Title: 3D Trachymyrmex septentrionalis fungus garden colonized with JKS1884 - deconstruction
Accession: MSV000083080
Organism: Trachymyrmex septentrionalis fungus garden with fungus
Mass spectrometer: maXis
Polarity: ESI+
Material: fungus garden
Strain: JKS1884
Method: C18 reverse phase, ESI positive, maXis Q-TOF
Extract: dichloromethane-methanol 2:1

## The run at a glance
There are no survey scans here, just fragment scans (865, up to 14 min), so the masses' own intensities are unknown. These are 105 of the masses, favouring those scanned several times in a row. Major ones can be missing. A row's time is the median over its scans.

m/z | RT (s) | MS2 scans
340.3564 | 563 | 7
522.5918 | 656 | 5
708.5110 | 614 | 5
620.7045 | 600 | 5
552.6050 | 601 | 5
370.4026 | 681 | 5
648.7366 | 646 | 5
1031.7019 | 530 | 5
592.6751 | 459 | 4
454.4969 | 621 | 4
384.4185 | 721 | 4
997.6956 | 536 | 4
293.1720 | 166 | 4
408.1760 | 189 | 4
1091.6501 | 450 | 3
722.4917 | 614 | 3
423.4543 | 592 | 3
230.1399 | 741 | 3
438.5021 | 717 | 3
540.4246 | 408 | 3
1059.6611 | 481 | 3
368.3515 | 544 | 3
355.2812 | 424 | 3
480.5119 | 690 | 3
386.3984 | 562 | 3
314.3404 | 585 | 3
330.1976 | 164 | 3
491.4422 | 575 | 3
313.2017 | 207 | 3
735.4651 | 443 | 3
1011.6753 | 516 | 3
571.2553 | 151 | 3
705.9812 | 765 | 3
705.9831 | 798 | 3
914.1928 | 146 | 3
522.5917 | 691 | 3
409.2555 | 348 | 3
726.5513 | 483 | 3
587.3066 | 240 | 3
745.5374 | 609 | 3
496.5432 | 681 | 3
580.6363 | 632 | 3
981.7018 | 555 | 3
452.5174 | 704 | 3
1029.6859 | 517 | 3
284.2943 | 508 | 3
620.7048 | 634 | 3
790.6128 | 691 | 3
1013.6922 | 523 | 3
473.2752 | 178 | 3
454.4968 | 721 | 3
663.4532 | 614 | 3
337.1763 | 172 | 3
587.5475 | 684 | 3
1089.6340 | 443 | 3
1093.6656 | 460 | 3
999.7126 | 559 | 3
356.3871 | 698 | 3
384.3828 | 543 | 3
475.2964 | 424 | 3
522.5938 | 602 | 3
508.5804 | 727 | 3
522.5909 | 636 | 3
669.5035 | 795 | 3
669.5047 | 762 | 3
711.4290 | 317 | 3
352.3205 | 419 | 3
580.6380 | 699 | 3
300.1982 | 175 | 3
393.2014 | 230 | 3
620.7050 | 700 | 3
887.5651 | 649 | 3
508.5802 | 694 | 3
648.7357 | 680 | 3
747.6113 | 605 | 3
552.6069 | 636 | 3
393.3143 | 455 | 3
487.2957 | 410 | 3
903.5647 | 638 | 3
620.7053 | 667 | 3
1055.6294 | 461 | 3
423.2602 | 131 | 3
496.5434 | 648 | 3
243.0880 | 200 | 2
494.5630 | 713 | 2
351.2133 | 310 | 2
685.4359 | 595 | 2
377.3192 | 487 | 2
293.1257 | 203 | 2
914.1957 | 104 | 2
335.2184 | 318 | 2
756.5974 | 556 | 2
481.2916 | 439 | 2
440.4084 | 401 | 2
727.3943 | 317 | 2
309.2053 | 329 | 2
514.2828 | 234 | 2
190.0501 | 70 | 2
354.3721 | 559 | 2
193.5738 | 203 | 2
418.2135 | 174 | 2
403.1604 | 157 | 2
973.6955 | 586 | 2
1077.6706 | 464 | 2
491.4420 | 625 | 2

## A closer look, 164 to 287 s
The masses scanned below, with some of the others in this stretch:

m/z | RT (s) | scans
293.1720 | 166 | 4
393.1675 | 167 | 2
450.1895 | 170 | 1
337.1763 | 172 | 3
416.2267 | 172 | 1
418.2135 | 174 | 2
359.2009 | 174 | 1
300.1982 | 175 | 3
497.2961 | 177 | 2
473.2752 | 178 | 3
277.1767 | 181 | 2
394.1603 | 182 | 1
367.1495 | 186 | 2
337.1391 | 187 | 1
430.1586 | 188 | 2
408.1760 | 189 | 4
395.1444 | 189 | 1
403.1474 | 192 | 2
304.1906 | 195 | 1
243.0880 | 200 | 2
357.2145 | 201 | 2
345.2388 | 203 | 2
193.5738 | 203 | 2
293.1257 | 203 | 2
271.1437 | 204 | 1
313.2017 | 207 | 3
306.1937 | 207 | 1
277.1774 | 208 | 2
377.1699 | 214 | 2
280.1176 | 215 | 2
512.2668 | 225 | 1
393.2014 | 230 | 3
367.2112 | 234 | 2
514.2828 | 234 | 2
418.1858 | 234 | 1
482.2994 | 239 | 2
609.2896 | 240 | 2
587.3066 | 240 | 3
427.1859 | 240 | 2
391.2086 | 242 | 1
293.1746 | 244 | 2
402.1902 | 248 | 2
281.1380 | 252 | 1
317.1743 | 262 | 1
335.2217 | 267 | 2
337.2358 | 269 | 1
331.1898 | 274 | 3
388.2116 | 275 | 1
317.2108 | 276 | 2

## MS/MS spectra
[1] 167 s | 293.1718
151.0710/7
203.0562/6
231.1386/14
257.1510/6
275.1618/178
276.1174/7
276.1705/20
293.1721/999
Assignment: The ion is C15H26NaO4+.
Peak assignments: 275.1618: C15H24NaO3+; 293.1721: C15H26NaO4+ (precursor)

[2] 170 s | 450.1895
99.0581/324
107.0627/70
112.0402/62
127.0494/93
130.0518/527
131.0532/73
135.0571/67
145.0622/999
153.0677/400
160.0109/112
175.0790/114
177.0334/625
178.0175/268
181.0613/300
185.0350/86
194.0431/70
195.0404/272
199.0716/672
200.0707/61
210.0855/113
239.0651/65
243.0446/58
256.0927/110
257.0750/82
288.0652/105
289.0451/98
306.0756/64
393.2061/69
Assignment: Ion C18H32N3O8S+, likely [M+H]+ of C18H31N3O8S; structure open. Class: Carboxylic acids and derivatives.
Peak assignments: 112.0402: C5H6NO2+; 130.0518: C8H6N2+•; 160.0109: C4H4N2O5+•; 175.0790: C8H15O2S+; 178.0175: C5H8NO4S+; 181.0613: C8H9N2O3+; 195.0404: C8H7N2O4+; 199.0716: C8H11N2O4+; 239.0651: C14H11N2S+; 256.0927: C10H14N3O5+; 288.0652: C10H14N3O5S+; 306.0756: C10H16N3O6S+

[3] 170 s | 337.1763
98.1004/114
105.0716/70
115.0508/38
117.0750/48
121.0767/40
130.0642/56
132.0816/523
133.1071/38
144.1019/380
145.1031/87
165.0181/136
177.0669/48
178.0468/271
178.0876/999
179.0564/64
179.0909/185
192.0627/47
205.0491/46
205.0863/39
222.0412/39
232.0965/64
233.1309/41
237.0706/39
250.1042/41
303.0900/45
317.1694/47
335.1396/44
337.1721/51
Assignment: Ion C17H25N2O5+, likely [M+H]+ of C17H24N2O5; structure open. Class: Carboxylic acids and derivatives.
Possible structures for C17H24N2O5 [M+H]+ (probability): CC(C)CC(NC(=O)C(Cc1ccccc1)NCC(=O)O)C(=O)O 0.49; CC(C)CC(NC(=O)CNC(Cc1ccccc1)C(=O)O)C(=O)O (in silico) 0.05; none of these 0.46
Peak assignments: 132.0816: C9H10N+; 144.1019: C7H14NO2+; 165.0181: C8H5O4+; 177.0669: C9H9N2O2+; 178.0876: C10H12NO2+; 205.0491: C11H9O4+; 232.0965: C13H14NO3+

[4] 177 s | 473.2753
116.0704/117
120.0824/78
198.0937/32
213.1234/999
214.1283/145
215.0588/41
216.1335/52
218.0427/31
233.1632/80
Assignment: The ion is C25H37N4O5+. Class: Polypeptides.
Peak assignments: 116.0704: C5H10NO2+; 213.1234: C10H17N2O3+; 216.1335: C9H18N3O3+

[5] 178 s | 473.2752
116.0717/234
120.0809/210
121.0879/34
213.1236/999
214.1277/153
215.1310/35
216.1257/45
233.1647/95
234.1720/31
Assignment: The ion is C25H37N4O5+.
Peak assignments: 116.0717: C5H10NO2+; 120.0809: C8H10N+; 213.1236: C10H17N2O3+; 233.1647: C14H21N2O+

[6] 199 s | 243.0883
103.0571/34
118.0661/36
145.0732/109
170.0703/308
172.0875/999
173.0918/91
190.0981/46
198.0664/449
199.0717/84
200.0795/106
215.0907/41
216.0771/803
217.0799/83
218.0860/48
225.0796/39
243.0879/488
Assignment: Putatively lumichrome (C12H10N4O2, [M+H]+): Cc1cc2nc3nc(O)nc(O)c3nc2cc1C A positional isomer or stereoisomer could give the same spectrum. Belongs to Organoheterocyclic compounds / Pteridines and derivatives.
Peak assignments: 118.0661: C8H8N+; 172.0875: C10H10N3+; 198.0664: C11H8N3O+; 216.0771: C11H10N3O2+; 243.0879: C12H11N4O2+ (precursor)

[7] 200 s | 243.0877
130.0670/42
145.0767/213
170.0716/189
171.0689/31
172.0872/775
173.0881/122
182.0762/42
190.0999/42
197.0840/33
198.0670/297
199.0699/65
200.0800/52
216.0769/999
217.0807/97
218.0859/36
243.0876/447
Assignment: [M+H]+, C12H10N4O2, Cc1cc2nc3nc(O)nc(O)c3nc2cc1C, lumichrome [level 2].
Peak assignments: 145.0767: C9H9N2+; 170.0716: C10H8N3+; 172.0872: C10H10N3+; 198.0670: C11H8N3O+; 216.0769: C11H10N3O2+; 243.0876: C12H11N4O2+ (precursor)

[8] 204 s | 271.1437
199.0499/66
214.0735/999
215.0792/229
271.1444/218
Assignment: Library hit: Quinolactacin A; C16H18N2O2; [M+H]+; CCC(C)C1NC(=O)c2c1n(C)c1ccccc1c2=O.
Peak assignments: 199.0499: C11H7N2O2+; 214.0735: C12H10N2O2+•; 271.1444: C16H19N2O2+ (precursor)

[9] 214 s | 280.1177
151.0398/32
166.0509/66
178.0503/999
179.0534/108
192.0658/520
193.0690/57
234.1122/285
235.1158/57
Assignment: Ion C14H18NO5+, likely [M+H]+ of C14H17NO5; structure open. Class: Carboxylic acids and derivatives.
Possible structures for C14H17NO5 [M+H]+ (probability): CC(C)CC(C(=O)O)N1Cc2c(O)cc(O)cc2C1=O (in silico) 0.22; none of these 0.78
Peak assignments: 166.0509: C8H8NO3+; 178.0503: C9H8NO3+; 192.0658: C10H10NO3+; 234.1122: C13H16NO3+

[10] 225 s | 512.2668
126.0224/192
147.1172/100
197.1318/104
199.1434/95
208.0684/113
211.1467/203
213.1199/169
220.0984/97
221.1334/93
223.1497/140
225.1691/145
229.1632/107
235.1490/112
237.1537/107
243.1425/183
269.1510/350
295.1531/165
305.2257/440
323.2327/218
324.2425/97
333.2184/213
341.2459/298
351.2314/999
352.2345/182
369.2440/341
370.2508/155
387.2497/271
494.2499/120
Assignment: Ion C26H42NO7S+, likely [M+H]+ of C26H41NO7S; structure open. Class: Steroids and steroid derivatives.
Possible structures for C26H41NO7S [M+H]+ (probability): CC(CCC(=O)NCCS(=O)(=O)O)C1CCC2C3C(=O)CC4CC(O)CCC4(C)C3CC(=O)C12C (in silico) 0.13; none of these 0.87
Peak assignments: 126.0224: C2H8NO3S+; 147.1172: C11H15+; 197.1318: C15H17+; 220.0984: C12H14NO3+; 221.1334: C17H17+; 223.1497: C17H19+; 229.1632: C13H25OS+; 235.1490: C18H19+; 237.1537: C11H25O3S+; 243.1425: C13H23O2S+; 295.1531: C16H23O5+; 305.2257: C23H29+; 351.2314: C24H31O2+; 369.2440: C24H33O3+; 370.2508: C24H34O3+•

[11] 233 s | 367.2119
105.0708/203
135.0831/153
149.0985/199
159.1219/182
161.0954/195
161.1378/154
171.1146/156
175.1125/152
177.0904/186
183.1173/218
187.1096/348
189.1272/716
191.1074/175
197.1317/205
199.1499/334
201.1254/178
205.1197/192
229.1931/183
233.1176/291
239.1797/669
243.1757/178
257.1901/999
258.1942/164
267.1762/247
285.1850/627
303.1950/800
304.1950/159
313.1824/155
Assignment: Ion C20H31O6+, likely [M+H]+ of C20H30O6; structure open.
Peak assignments: 105.0708: C8H9+; 175.1125: C12H15O+; 177.0904: C11H13O2+; 183.1173: C14H15+; 189.1272: C13H17O+; 191.1074: C12H15O2+; 233.1176: C14H17O3+; 239.1797: C18H23+; 243.1757: C17H23O+; 257.1901: C18H25O+; 267.1762: C19H23O+; 285.1850: C19H25O2+; 303.1950: C19H27O3+

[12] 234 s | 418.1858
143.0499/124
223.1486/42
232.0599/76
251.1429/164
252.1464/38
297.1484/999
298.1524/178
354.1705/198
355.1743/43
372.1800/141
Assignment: Ion C22H28NO7+, likely [M+H]+ of C22H27NO7; structure open.
Peak assignments: 143.0499: C10H7O+; 223.1486: C17H19+; 232.0599: C12H10NO4+; 251.1429: C18H19O+; 297.1484: C19H21O3+; 354.1705: C21H24NO4+; 372.1800: C21H26NO5+

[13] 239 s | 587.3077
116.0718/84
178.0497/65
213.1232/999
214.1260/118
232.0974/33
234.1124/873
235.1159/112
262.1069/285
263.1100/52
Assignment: The ion is C30H43N4O8+. Another ion of the same compound would help confirm this.
Peak assignments: 116.0718: C5H10NO2+; 178.0497: C9H8NO3+; 213.1232: C10H17N2O3+; 234.1124: C13H16NO3+; 262.1069: C14H16NO4+

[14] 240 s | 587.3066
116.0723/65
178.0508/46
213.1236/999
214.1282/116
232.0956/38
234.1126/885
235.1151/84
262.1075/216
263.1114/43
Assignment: The ion is C30H43N4O8+. Another ion of the same compound would help confirm this.
Peak assignments: 178.0508: C9H8NO3+; 213.1236: C10H17N2O3+; 234.1126: C13H16NO3+; 262.1075: C14H16NO4+

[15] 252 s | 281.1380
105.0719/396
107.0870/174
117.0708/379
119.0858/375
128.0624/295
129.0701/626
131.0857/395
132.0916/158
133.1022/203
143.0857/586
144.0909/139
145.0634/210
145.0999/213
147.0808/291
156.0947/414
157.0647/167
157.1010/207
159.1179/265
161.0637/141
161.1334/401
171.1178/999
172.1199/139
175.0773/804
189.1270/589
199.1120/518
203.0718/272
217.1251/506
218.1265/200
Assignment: Ion C15H21O5+, likely [M+H]+ of C15H20O5; structure open. Class: Prenol lipids.
Possible structures for C15H20O5 [M+H]+ (probability): Koningic acid, CC(C)C1CCC2(CO2)C2C(=O)OCC(C(=O)O)=CC12 0.25; CC(C)C1CCC2=C(C(=O)OC2)C1C=C(CO)C(=O)O 0.15; aspergilloid C, CC(C)C1CCC(C(=O)O)C2C(=O)CC(C(=O)O)=CC12 0.05; none of these 0.55
Peak assignments: 117.0708: C9H9+; 119.0858: C9H11+; 128.0624: C10H8+•; 129.0701: C10H9+; 131.0857: C10H11+; 133.1022: C10H13+; 143.0857: C11H11+; 147.0808: C10H11O+; 159.1179: C12H15+; 161.1334: C12H17+; 171.1178: C13H15+; 189.1270: C13H17O+; 199.1120: C14H15O+; 203.0718: C12H11O3+

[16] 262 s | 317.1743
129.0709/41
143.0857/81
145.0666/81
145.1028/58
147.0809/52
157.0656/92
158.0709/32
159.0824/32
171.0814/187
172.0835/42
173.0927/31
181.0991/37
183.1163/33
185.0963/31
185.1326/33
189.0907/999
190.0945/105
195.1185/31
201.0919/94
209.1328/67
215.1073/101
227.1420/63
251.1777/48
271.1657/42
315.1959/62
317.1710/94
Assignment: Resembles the [M+H]+ spectrum of 1,4a-dimethyl-9-oxo-7-propan-2-yl-3,4,10,10a-tetrahydro-2H-phenanthrene-1-carboxylic acid (CC(C)c1ccc2c(c1)C(=O)CC1C(C)(C(=O)O)CCCC21C, m/z 315.1955); the precursor differs by +O -CH2. Ion C19H25O4+, neutral C19H24O4. The scaffold is a hypothesis.
Peak assignments: 147.0809: C10H11O+; 157.0656: C11H9O+; 171.0814: C12H11O+; 189.0907: C12H13O2+; 201.0919: C13H13O2+; 209.1328: C16H17+; 215.1073: C14H15O2+

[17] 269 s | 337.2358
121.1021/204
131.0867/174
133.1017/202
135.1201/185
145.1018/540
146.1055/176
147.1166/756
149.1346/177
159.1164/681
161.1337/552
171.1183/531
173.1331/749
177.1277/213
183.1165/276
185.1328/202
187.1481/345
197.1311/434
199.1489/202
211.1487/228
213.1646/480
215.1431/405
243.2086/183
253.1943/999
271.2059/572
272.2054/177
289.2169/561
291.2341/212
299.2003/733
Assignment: Ion C20H33O4+, likely [M+H]+ of C20H32O4; structure open.
Peak assignments: 121.1021: C9H13+; 131.0867: C10H11+; 133.1017: C10H13+; 145.1018: C11H13+; 147.1166: C11H15+; 159.1164: C12H15+; 161.1337: C12H17+; 173.1331: C13H17+; 177.1277: C12H17O+; 183.1165: C14H15+; 185.1328: C14H17+; 187.1481: C14H19+; 253.1943: C19H25+; 271.2059: C19H27O+; 289.2169: C19H29O2+; 291.2341: C19H31O2+

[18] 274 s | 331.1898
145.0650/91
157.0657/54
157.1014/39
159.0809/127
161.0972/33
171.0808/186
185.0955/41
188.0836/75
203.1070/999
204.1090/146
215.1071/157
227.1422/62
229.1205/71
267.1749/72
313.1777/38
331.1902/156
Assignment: [M+H]+ of C20H26O4; best candidate, uncertain: 15-Hydroxy-7-oxodehydroabietic acid, CC(C)(O)c1ccc2c(c1)C(=O)CC1C(C)(C(=O)O)CCCC21C. Class: Prenol lipids.
Possible structures for C20H26O4 [M+H]+ (probability): 15-Hydroxy-7-oxodehydroabietic acid, CC(C)(O)c1ccc2c(c1)C(=O)CC1C(C)(C(=O)O)CCCC21C 0.60; none of these 0.40
Peak assignments: 145.0650: C10H9O+; 157.0657: C11H9O+; 159.0809: C11H11O+; 171.0808: C12H11O+; 185.0955: C13H13O+; 203.1070: C13H15O2+; 215.1071: C14H15O2+; 227.1422: C16H19O+; 267.1749: C19H23O+; 331.1902: C20H27O4+ (precursor)

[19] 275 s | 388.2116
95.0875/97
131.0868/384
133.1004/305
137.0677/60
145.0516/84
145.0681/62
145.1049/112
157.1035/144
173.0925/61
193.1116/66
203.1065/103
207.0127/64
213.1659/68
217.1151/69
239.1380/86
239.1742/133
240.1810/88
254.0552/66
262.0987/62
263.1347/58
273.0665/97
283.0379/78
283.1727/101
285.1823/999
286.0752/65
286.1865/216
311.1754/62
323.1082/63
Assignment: Tentative composition C22H30NO5+. A better scan would help confirm this.

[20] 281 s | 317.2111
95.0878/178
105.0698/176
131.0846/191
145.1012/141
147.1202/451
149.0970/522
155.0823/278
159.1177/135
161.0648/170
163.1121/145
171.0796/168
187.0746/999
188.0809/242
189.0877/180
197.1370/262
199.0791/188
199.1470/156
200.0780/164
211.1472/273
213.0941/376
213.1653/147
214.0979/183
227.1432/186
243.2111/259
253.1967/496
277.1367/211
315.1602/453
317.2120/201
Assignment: Tentative composition C20H29O3+.

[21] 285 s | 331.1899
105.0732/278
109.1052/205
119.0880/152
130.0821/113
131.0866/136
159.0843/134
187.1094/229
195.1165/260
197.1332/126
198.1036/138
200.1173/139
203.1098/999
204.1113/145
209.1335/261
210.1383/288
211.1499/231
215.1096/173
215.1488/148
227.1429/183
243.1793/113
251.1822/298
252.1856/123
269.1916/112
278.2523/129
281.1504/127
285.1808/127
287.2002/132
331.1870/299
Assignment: Ion C20H27O4+, likely [M+H]+ of C20H26O4; structure open. Some main peaks are unassigned, so the spectrum may be mixed.

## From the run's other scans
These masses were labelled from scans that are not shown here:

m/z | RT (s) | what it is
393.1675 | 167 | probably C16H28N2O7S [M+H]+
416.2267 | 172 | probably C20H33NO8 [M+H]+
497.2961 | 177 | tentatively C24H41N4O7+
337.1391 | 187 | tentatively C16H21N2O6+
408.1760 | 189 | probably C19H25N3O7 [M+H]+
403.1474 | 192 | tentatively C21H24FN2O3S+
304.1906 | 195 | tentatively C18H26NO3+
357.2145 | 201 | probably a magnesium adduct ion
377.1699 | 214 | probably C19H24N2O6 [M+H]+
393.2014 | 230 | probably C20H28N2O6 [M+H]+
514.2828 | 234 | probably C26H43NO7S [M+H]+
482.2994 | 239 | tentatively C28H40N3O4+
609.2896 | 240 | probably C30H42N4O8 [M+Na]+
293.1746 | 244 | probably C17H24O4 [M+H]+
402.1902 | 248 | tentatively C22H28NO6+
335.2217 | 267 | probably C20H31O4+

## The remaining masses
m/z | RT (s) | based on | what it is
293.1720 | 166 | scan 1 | C15H26NaO4+
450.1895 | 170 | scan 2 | probably C18H31N3O8S [M+H]+
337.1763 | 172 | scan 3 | probably C17H24N2O5 [M+H]+
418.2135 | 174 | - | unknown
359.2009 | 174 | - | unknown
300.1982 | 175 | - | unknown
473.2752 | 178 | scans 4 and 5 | C25H37N4O5+
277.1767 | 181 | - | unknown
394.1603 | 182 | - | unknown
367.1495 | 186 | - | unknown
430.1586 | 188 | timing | probably [M+Na]+ of the molecule that gives 408.1760 (C19H25N3O7)
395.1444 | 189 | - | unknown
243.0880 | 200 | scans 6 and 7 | putatively lumichrome, C12H10N4O2 [M+H]+
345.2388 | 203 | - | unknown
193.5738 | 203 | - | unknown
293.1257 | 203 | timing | probably [M+Na]+ of the molecule that gives 271.1437 (putatively Quinolactacin A)
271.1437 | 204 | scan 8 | putatively Quinolactacin A, C16H18N2O2 [M+H]+
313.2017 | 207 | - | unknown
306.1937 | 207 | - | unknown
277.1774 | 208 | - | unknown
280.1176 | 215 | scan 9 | probably C14H17NO5 [M+H]+
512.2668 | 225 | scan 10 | probably C26H41NO7S [M+H]+
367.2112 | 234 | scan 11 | probably C20H30O6 [M+H]+
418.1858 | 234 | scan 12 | probably C22H27NO7 [M+H]+
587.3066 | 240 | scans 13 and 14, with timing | probably [M+H]+ of the molecule that gives 609.2896 (C30H42N4O8)
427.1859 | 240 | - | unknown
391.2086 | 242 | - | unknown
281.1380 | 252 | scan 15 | probably C15H20O5 [M+H]+
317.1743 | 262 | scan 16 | probably C19H24O4 [M+H]+
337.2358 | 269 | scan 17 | probably C20H32O4 [M+H]+
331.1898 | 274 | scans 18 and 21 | tentatively 15-Hydroxy-7-oxodehydroabietic acid, C20H26O4 [M+H]+
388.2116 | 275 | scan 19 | tentatively C22H30NO5+
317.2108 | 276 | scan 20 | tentatively C20H29O3+

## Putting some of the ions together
- At 189 s, 2 masses probably come from one molecule, C19H25N3O7: 408.1760 [M+H]+ and 430.1586 [M+Na]+.
- At 204 s, 2 masses probably come from one molecule, putatively Quinolactacin A (C16H18N2O2): 271.1437 [M+H]+ and 293.1257 [M+Na]+.
- At 240 s, 2 masses probably come from one molecule, C30H42N4O8: 609.2896 [M+Na]+ and 587.3066 [M+H]+.